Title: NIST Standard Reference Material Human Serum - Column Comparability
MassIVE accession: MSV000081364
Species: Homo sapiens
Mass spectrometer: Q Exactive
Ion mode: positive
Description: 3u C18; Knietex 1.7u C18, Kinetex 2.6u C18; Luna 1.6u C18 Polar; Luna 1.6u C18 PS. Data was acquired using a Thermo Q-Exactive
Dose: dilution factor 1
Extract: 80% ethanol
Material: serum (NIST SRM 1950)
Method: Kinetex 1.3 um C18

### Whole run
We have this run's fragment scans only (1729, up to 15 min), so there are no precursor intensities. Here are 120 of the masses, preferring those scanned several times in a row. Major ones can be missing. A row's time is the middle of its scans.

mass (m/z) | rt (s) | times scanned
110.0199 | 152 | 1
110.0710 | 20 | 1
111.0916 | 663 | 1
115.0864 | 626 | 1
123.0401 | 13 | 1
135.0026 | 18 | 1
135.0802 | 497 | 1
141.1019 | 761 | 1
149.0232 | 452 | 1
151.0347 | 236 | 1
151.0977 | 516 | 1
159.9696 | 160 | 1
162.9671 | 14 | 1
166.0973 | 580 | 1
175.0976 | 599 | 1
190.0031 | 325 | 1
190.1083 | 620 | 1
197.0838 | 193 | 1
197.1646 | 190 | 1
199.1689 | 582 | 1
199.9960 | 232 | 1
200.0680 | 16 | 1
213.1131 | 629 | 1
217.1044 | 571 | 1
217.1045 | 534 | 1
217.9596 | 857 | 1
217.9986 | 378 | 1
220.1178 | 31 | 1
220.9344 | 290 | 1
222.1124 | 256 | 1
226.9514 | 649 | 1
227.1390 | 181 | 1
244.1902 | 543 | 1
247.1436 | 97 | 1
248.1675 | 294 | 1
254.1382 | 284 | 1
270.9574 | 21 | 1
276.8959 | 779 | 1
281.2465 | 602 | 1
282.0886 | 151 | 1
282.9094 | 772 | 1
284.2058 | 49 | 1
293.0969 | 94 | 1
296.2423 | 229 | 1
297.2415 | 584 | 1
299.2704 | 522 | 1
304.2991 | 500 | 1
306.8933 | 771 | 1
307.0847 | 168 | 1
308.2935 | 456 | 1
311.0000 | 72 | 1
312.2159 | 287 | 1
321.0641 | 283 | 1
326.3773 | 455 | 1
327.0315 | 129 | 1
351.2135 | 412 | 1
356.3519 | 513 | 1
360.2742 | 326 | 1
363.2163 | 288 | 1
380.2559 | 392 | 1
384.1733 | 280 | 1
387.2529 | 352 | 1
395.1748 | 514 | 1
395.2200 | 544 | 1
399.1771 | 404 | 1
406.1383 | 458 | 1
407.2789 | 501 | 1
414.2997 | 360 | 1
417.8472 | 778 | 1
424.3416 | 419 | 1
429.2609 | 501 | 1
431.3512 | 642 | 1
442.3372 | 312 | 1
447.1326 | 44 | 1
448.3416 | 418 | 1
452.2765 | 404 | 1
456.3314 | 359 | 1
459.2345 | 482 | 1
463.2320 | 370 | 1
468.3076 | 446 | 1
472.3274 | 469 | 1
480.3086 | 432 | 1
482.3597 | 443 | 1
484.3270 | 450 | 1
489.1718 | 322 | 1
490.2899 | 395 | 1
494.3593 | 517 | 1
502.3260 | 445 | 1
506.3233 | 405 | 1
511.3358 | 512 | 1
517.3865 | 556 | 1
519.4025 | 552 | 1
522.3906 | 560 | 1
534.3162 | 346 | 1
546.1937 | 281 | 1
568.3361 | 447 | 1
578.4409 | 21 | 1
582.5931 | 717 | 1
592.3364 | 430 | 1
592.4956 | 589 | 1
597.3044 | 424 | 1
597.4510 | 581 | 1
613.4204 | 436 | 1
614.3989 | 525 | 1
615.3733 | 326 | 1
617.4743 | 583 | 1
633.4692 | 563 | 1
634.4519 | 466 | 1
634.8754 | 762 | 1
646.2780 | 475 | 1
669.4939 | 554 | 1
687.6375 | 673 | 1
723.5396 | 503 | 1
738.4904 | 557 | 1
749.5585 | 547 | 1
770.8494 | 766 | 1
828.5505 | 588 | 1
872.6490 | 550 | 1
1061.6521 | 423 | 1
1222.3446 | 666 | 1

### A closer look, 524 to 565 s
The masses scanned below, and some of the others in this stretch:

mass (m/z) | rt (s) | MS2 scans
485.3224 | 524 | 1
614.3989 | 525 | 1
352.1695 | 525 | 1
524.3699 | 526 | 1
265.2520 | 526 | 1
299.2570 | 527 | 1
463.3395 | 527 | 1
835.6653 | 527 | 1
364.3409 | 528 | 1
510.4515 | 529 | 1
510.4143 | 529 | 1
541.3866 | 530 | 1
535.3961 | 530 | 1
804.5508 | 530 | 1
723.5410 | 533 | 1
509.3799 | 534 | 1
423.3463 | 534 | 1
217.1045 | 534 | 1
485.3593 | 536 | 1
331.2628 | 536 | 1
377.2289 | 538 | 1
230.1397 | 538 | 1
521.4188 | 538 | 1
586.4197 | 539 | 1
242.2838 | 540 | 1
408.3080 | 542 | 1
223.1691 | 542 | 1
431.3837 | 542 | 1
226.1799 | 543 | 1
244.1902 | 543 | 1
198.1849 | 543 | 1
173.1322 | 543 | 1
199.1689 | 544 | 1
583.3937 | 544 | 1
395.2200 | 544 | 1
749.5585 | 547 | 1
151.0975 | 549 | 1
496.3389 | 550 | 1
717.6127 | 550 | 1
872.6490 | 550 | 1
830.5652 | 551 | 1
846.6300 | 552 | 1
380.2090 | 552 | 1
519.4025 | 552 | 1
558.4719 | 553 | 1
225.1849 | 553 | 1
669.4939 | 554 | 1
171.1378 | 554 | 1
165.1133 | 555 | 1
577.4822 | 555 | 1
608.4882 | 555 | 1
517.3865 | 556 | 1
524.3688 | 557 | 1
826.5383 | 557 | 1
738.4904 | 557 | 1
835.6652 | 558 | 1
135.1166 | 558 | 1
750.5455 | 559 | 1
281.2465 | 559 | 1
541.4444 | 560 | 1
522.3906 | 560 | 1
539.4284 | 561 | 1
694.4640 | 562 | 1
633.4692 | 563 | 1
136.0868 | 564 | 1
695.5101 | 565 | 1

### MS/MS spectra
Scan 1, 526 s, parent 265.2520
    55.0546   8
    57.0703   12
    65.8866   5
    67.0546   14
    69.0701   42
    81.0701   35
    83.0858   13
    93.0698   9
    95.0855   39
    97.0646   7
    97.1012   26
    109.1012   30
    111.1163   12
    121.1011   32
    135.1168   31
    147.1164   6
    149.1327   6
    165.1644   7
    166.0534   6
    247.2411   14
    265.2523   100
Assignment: C18H34O2, seen as [M+H-H2O]+: FA 18:1. Compound class: fatty acid.
Peaks:
  55.0546: C4H7+
  57.0703: C4H9+
  67.0546: C5H7+
  69.0701: C5H9+
  81.0701: C6H9+
  83.0858: C6H11+
  93.0698: C7H9+
  95.0855: C7H11+
  97.0646: C6H9O+
  97.1012: C7H13+
  109.1012: C8H13+
  111.1163: C8H15+
  121.1011: C9H13+
  135.1168: C10H15+
  149.1327: C11H17+
  165.1644: C12H21+
  247.2411: C18H31+ loss of H2O
  265.2523: C18H33O+ precursor

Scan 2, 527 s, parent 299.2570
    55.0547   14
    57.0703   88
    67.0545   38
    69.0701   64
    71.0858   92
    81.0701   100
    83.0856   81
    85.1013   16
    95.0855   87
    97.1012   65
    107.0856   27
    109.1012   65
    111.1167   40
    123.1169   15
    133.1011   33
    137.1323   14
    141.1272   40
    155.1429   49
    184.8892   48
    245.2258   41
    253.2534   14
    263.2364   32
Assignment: C18H35O3+; most likely C18H34O3 as [M+H]+. No structure assigned. Confidence 0.83. Class: Fatty Acyls.
Peaks:
  55.0547: C4H7+
  57.0703: C4H9+
  67.0545: C5H7+
  69.0701: C5H9+
  71.0858: C5H11+
  81.0701: C6H9+
  83.0856: C6H11+
  85.1013: C6H13+
  95.0855: C7H11+
  97.1012: C7H13+
  107.0856: C8H11+
  109.1012: C8H13+
  111.1167: C8H15+
  123.1169: C9H15+
  133.1011: C10H13+
  137.1323: C10H17+
  141.1272: C9H17O+
  155.1429: C10H19O+
  245.2258: C18H29+ loss of 3 H2O
  253.2534: C17H33O+ loss of CH2O2
  263.2364: C18H31O+ loss of 2 H2O

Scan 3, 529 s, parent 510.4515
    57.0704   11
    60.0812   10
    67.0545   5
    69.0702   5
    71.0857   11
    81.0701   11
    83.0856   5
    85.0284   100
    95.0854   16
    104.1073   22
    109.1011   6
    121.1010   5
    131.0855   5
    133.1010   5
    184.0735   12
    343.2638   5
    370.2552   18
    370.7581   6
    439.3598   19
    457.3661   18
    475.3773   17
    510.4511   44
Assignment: Composition C31H60NO4+; not identified further. Confidence 0.91. Class: Fatty Acyls.
Peaks:
  57.0704: C4H9+
  60.0812: C3H10N+
  67.0545: C5H7+
  69.0702: C5H9+
  71.0857: C5H11+
  81.0701: C6H9+
  83.0856: C6H11+
  85.0284: C4H5O2+
  95.0854: C7H11+
  104.1073: C5H14NO+
  109.1011: C8H13+
  121.1010: C9H13+
  131.0855: C10H11+
  133.1010: C10H13+
  510.4511: C31H60NO4+ precursor

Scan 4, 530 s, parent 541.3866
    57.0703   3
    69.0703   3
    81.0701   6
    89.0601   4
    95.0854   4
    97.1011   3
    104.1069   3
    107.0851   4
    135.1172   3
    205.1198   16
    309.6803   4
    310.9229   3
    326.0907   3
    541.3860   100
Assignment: By mass alone: 135.1172 C10H15+, 107.0851 C8H11+, 104.1069 C5H14NO+, 97.1011 C7H13+, 95.0854 C7H11+, 89.0601 C4H9O2+, 81.0701 C6H9+, 69.0703 C5H9+, 57.0703 C4H9+. Possible markers: 104.1069 (choline), 89.0601 (polyethylene glycol unit).

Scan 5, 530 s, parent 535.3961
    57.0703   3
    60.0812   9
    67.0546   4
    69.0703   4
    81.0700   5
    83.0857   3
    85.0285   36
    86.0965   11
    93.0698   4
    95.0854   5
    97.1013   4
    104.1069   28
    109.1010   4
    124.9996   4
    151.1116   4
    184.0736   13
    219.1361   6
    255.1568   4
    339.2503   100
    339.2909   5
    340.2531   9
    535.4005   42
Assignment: By mass alone: 104.1069 C5H14NO+, 86.0965 C5H12N+, 85.0285 C4H5O2+, 60.0812 C3H10N+. Possible markers: 104.1069 (choline), 85.0285 (the acylcarnitine marker).

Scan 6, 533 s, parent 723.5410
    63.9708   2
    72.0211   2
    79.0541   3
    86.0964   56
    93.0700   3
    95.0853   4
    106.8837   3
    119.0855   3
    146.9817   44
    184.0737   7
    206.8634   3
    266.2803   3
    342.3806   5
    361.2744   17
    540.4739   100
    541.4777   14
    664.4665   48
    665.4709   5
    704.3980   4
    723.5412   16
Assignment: [M+Na]+ of SM 34:2;O2, C39H77N2O6P. Confidence 0.96.
Peaks:
  86.0964: C5H12N+
  95.0853: C7H11+
  146.9817: C2H5NaO4P+
  540.4739: C34H63NNaO2+
  664.4665: C36H68NNaO6P+ loss of C3H9N
  723.5412: C39H77N2NaO6P+ precursor

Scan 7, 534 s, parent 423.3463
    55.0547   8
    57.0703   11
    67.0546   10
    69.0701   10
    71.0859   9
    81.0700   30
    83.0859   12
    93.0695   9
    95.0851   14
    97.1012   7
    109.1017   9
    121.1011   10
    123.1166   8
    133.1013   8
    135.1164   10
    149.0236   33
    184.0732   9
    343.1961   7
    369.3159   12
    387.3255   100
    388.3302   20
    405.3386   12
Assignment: Composition C26H47O4+; not identified further. Confidence 0.99.
Peaks:
  55.0547: C4H7+
  57.0703: C4H9+
  67.0546: C5H7+
  69.0701: C5H9+
  71.0859: C5H11+
  81.0700: C6H9+
  83.0859: C6H11+
  93.0695: C7H9+
  95.0851: C7H11+
  97.1012: C7H13+
  109.1017: C8H13+
  121.1011: C9H13+
  123.1166: C9H15+
  133.1013: C10H13+
  135.1164: C10H15+
  369.3159: C26H41O+ loss of 3 H2O
  387.3255: C26H43O2+ loss of 2 H2O

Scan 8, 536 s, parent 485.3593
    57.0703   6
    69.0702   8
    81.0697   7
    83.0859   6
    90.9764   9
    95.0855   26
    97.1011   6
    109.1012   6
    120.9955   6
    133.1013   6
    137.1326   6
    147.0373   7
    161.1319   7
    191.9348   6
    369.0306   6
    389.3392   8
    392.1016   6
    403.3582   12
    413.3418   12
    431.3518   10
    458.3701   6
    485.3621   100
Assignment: By mass alone: 161.1319 C12H17+, 137.1326 C10H17+, 133.1013 C10H13+, 109.1012 C8H13+, 97.1011 C7H13+, 95.0855 C7H11+, 83.0859 C6H11+, 81.0697 C6H9+, 69.0702 C5H9+, 57.0703 C4H9+.

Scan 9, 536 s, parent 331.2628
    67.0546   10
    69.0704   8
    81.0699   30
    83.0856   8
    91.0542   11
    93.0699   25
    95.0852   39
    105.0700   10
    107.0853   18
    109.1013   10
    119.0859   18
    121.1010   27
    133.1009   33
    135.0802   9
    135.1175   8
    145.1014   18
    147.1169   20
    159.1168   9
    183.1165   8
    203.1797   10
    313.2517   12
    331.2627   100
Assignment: Tentatively the lipid FA 22:4;O (C22H36O3, [M+H-H2O]+). Confidence 0.78.
Peaks:
  67.0546: C5H7+
  69.0704: C5H9+
  81.0699: C6H9+
  83.0856: C6H11+
  91.0542: C7H7+
  93.0699: C7H9+
  95.0852: C7H11+
  105.0700: C8H9+
  107.0853: C8H11+
  109.1013: C8H13+
  119.0859: C9H11+
  121.1010: C9H13+
  133.1009: C10H13+
  135.0802: C9H11O+
  135.1175: C10H15+
  145.1014: C11H13+
  147.1169: C11H15+
  159.1168: C12H15+
  203.1797: C15H23+
  313.2517: C22H33O+ loss of H2O
  331.2627: C22H35O2+ precursor

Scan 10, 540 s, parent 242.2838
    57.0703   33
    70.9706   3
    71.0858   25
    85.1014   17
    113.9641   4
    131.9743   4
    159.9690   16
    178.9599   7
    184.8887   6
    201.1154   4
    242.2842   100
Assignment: Composition C16H36N+; not identified further. Confidence 1.00. Class: Organonitrogen compounds.
Peaks:
  57.0703: C4H9+
  71.0858: C5H11+
  85.1014: C6H13+
  242.2842: C16H36N+ precursor

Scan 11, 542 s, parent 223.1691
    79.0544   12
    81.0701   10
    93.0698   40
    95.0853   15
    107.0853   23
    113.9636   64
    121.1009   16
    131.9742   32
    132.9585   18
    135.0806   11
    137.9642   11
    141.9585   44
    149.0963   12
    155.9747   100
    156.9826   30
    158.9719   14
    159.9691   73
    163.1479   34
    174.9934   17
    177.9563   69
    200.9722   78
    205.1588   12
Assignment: Best ion formula, uncertain: C14H23O2+. Much of the strong signal is not assigned to this ion.

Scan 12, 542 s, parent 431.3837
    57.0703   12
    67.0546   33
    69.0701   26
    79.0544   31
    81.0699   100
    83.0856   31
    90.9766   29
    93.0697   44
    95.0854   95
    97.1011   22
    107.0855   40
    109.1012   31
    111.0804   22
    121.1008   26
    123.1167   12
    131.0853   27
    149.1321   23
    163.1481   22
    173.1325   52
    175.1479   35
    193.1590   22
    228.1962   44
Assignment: Candidate ion formulas, none certain: C24H51N2O4+, score 0.61. Assuming C24H51N2O4+: fragment formulas: 228.1962 C13H26NO2+, 193.1590 C13H21O+, 175.1479 C13H19+, 173.1325 C13H17+, 163.1481 C12H19+, 149.1321 C11H17+, 131.0853 C10H11+, 123.1167 C9H15+, 121.1008 C9H13+, 111.0804 C7H11O+, 109.1012 C8H13+, 107.0855 C8H11+, 97.1011 C7H13+, 95.0854 C7H11+, 93.0697 C7H9+, 83.0856 C6H11+, 81.0699 C6H9+, 79.0544 C6H7+, 69.0701 C5H9+, 67.0546 C5H7+, 57.0703 C4H9+.

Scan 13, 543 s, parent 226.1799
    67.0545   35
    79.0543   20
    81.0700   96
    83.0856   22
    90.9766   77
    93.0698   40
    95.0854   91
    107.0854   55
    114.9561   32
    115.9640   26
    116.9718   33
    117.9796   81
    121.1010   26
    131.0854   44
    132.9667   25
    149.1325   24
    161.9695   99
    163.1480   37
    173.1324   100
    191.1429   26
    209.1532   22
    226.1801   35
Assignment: Composition C13H24NO2+; not identified further. Confidence 1.00.
Peaks:
  67.0545: C5H7+
  79.0543: C6H7+
  81.0700: C6H9+
  83.0856: C6H11+
  93.0698: C7H9+
  95.0854: C7H11+
  107.0854: C8H11+
  121.1010: C9H13+
  131.0854: C10H11+
  149.1325: C11H17+ loss of C2H7NO2
  163.1480: C12H19+ loss of CH5NO2
  173.1324: C13H17+ loss of 2 H2O + NH3
  191.1429: C13H19O+ loss of H2O + NH3
  209.1532: C13H21O2+ loss of NH3
  226.1801: C13H24NO2+ precursor

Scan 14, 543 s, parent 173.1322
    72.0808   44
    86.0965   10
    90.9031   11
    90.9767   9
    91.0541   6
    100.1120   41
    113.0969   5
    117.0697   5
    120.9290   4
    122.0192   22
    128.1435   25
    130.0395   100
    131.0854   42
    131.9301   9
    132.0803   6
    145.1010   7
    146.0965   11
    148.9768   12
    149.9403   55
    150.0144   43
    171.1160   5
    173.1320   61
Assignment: Composition C13H17+; not identified further. Possibly formed in the source. Much of the strong signal is not assigned to this ion.

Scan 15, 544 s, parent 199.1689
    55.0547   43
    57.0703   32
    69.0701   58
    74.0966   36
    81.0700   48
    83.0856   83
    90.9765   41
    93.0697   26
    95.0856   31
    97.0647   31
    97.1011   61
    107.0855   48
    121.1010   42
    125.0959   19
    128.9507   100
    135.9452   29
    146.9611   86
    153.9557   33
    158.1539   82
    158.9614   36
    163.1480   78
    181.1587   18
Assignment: Composition C12H23O2+; not identified further. Confidence 1.00.
Peaks:
  55.0547: C4H7+
  57.0703: C4H9+
  69.0701: C5H9+
  81.0700: C6H9+
  83.0856: C6H11+
  93.0697: C7H9+
  95.0856: C7H11+
  97.0647: C6H9O+
  97.1011: C7H13+
  107.0855: C8H11+
  121.1010: C9H13+
  125.0959: C8H13O+ loss of C4H10O
  163.1480: C12H19+ loss of 2 H2O
  181.1587: C12H21O+ loss of H2O

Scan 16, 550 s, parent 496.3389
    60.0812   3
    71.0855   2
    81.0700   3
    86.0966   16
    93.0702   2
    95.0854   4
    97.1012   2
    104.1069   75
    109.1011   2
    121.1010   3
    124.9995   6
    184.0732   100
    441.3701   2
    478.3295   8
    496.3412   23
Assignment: [M+H]+ of LPC 16:0, C24H50NO7P (rule-based lipid annotation).
Peaks:
  86.0966: C5H12N+
  104.1069: C5H14NO+
  124.9995: C2H6O4P+
  184.0732: C5H15NO4P+
  478.3295: C24H49NO6P+ loss of H2O
  496.3412: C24H51NO7P+ precursor

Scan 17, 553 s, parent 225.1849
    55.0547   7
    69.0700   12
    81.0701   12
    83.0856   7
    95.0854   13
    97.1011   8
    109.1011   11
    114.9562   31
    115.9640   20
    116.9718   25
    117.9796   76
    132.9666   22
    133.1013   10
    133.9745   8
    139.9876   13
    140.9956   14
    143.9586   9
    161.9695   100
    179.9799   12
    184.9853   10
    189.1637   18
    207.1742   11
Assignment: Best ion formula, uncertain: C14H25O2+. This spectrum alone may not be enough to confirm it. Much of the strong signal is not assigned to this ion.

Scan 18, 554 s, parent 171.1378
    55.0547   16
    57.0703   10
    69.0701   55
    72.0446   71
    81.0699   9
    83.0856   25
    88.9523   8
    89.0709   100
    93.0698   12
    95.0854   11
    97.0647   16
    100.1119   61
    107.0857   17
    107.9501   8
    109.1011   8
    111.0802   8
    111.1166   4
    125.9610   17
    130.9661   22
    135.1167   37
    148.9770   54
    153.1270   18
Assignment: Composition C10H19O2+; not identified further. Much of the strong signal is not assigned to this ion.

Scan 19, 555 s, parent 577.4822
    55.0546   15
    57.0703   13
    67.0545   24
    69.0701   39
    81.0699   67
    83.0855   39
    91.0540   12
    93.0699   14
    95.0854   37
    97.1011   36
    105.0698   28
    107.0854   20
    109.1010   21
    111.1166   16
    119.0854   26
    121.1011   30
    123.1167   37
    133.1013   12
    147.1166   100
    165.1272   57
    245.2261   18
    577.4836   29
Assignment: Best ion formula, uncertain: C36H65O5+. This spectrum alone may not be enough to confirm it. Confidence 0.64.
Peaks:
  55.0546: C4H7+
  57.0703: C4H9+
  67.0545: C5H7+
  69.0701: C5H9+
  81.0699: C6H9+
  83.0855: C6H11+
  91.0540: C7H7+
  93.0699: C7H9+
  95.0854: C7H11+
  97.1011: C7H13+
  105.0698: C8H9+
  107.0854: C8H11+
  109.1010: C8H13+
  111.1166: C8H15+
  119.0854: C9H11+
  121.1011: C9H13+
  123.1167: C9H15+
  133.1013: C10H13+
  147.1166: C11H15+
  165.1272: C11H17O+
  245.2261: C18H29+
  577.4836: C36H65O5+ precursor

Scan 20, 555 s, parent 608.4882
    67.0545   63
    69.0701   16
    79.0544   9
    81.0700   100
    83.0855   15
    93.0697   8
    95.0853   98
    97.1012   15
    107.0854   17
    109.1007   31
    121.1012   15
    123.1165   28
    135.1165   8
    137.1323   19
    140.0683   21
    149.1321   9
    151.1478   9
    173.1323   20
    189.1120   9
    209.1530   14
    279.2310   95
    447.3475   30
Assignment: Candidate ion formulas, none certain: C36H66NO6+, score 0.89. Assuming C36H66NO6+: assigned ions: 447.3475 C28H47O4+, 279.2310 C18H31O2+, 209.1530 C13H21O2+, 189.1120 C9H17O4+, 173.1323 C13H17+, 151.1478 C11H19+, 149.1321 C11H17+, 137.1323 C10H17+, 135.1165 C10H15+, 123.1165 C9H15+, 121.1012 C9H13+, 109.1007 C8H13+, 107.0854 C8H11+, 97.1012 C7H13+, 95.0853 C7H11+, 93.0697 C7H9+, 83.0855 C6H11+, 81.0700 C6H9+, 79.0544 C6H7+, 69.0701 C5H9+, 67.0545 C5H7+.

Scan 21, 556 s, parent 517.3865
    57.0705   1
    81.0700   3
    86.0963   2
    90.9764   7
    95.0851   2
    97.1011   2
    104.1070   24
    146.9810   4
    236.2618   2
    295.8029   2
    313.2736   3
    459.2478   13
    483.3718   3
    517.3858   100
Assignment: By mass alone: 104.1070 C5H14NO+, 97.1011 C7H13+, 95.0851 C7H11+, 86.0963 C5H12N+, 81.0700 C6H9+, 57.0705 C4H9+. Possible markers: 104.1070 (choline).

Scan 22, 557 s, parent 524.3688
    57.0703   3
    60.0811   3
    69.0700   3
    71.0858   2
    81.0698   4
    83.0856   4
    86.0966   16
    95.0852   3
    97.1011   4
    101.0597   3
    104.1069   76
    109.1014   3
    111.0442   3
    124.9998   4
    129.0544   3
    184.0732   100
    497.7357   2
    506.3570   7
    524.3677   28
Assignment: lysophosphatidylcholine; LPC 18:0; C26H54NO7P; [M+H]+.
Peaks:
  86.0966: C5H12N+
  104.1069: C5H14NO+
  184.0732: C5H15NO4P+
  524.3677: C26H55NO7P+ precursor

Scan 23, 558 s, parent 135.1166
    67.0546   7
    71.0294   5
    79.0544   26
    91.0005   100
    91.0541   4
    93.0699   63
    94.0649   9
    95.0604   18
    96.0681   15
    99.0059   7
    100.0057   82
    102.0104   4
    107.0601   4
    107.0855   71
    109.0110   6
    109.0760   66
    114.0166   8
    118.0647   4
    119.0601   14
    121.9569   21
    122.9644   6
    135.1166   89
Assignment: Composition C10H15+; not identified further. Possibly formed in the source.

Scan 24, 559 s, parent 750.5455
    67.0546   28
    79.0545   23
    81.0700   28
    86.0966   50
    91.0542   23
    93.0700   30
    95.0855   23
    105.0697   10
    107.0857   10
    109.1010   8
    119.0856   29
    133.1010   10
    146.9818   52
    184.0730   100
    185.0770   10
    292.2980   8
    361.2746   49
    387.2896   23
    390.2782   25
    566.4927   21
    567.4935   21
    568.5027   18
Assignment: By mass alone: 133.1010 C10H13+, 119.0856 C9H11+, 109.1010 C8H13+, 107.0857 C8H11+, 105.0697 C8H9+, 95.0855 C7H11+, 93.0700 C7H9+, 91.0542 C7H7+, 86.0966 C5H12N+, 81.0700 C6H9+, 79.0545 C6H7+, 67.0546 C5H7+. Possible markers: 91.0542 (benzyl or tropylium).

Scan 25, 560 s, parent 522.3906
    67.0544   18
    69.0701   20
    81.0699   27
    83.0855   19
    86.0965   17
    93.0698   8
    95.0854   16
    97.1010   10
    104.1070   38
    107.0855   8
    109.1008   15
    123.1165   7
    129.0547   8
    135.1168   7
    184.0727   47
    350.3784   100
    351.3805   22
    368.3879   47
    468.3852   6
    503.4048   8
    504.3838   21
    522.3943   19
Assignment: Tentatively the lipid LPC O-19:1 (C27H56NO6P, [M+H]+). Confidence 0.57.
Peaks:
  67.0544: C5H7+
  69.0701: C5H9+
  81.0699: C6H9+
  83.0855: C6H11+
  86.0965: C5H12N+
  93.0698: C7H9+
  95.0854: C7H11+
  97.1010: C7H13+
  104.1070: C5H14NO+
  107.0855: C8H11+
  109.1008: C8H13+
  123.1165: C9H15+
  129.0547: C6H9O3+
  135.1168: C10H15+
  184.0727: C5H15NO4P+
  350.3784: C24H48N+
  368.3879: C24H50NO+
  522.3943: C27H57NO6P+ precursor

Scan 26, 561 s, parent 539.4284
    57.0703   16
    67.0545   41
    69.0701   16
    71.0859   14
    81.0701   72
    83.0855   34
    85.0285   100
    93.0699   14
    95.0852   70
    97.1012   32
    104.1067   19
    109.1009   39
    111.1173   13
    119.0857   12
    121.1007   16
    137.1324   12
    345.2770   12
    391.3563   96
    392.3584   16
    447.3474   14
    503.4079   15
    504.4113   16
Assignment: Neutral losses: 2 H2O to 503.4079. By mass alone: 137.1324 C10H17+, 121.1007 C9H13+, 119.0857 C9H11+, 111.1173 C8H15+, 109.1009 C8H13+, 104.1067 C5H14NO+, 97.1012 C7H13+, 95.0852 C7H11+, 93.0699 C7H9+, 85.0285 C4H5O2+, 83.0855 C6H11+, 81.0701 C6H9+, 71.0859 C5H11+, 69.0701 C5H9+, 67.0545 C5H7+, 57.0703 C4H9+. Possible markers: 104.1067 (choline).

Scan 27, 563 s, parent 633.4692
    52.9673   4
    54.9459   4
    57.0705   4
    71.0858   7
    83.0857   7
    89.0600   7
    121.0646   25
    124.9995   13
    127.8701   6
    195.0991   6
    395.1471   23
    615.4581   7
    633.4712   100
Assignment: Neutral losses: H2O to 615.4581. By mass alone: 121.0646 C8H9O+, 89.0600 C4H9O2+, 83.0857 C6H11+, 71.0858 C5H11+, 57.0705 C4H9+. Possible markers: 89.0600 (polyethylene glycol unit).

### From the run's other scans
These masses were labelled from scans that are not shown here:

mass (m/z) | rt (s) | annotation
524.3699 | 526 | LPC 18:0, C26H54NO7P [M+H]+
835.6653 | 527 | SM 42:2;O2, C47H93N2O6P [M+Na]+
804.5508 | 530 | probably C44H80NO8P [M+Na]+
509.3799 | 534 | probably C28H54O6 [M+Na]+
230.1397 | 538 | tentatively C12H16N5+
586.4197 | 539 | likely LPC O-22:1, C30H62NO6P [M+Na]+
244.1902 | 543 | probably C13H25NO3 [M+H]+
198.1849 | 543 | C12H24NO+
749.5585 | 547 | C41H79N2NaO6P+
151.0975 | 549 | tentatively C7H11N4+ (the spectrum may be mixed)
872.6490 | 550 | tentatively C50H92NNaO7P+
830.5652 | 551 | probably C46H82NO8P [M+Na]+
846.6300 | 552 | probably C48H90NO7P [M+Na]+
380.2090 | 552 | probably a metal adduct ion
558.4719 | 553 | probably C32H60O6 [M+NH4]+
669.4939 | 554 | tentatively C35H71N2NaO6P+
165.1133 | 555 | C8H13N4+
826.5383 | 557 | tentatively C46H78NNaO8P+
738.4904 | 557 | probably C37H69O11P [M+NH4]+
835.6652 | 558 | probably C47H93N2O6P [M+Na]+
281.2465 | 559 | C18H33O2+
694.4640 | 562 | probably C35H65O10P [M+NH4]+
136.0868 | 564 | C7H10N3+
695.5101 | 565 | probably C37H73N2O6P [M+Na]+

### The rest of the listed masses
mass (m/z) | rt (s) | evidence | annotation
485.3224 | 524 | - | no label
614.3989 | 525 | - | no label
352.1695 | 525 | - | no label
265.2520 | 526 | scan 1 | putatively FA 18:1, C18H34O2 [M+H-H2O]+
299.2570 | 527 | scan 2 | probably C18H34O3 [M+H]+
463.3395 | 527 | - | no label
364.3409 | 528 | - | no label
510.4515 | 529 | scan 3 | C31H60NO4+
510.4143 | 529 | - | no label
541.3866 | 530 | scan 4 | no label
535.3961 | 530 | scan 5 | no label
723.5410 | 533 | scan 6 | SM 34:2;O2, C39H77N2O6P [M+Na]+
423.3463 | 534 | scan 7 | C26H47O4+
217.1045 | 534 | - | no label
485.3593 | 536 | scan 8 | no label
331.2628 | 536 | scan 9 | tentatively FA 22:4;O, C22H36O3 [M+H-H2O]+
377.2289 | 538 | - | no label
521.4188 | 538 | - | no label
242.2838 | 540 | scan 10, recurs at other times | C16H36N+ (perhaps background, or a peak's tail)
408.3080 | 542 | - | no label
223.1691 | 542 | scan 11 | tentatively C14H23O2+ (the spectrum may be mixed)
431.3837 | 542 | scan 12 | no label
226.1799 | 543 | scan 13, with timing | probably [M+H-H2O]+ of the molecule that gives 244.1902 (C13H25NO3)
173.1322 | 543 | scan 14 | probably C13H17+ (the spectrum may be mixed)
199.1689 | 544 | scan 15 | C12H23O2+
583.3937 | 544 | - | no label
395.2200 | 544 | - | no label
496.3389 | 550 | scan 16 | LPC 16:0, C24H50NO7P [M+H]+
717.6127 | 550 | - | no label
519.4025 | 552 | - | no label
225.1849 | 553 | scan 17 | tentatively C14H25O2+ (the spectrum may be mixed)
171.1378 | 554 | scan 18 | probably C10H19O2+ (the spectrum may be mixed)
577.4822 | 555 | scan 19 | tentatively C36H65O5+
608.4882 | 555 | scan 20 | no label
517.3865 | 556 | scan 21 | no label
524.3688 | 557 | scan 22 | LPC 18:0, C26H54NO7P [M+H]+
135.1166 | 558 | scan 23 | probably C10H15+
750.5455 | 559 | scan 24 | no label
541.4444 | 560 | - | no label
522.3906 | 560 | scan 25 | tentatively LPC O-19:1, C27H56NO6P [M+H]+
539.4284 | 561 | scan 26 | no label
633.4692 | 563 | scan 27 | no label

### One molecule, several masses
- At 543 s, 2 masses probably come from one molecule, C13H25NO3: 244.1902 [M+H]+ and 226.1799 [M+H-H2O]+.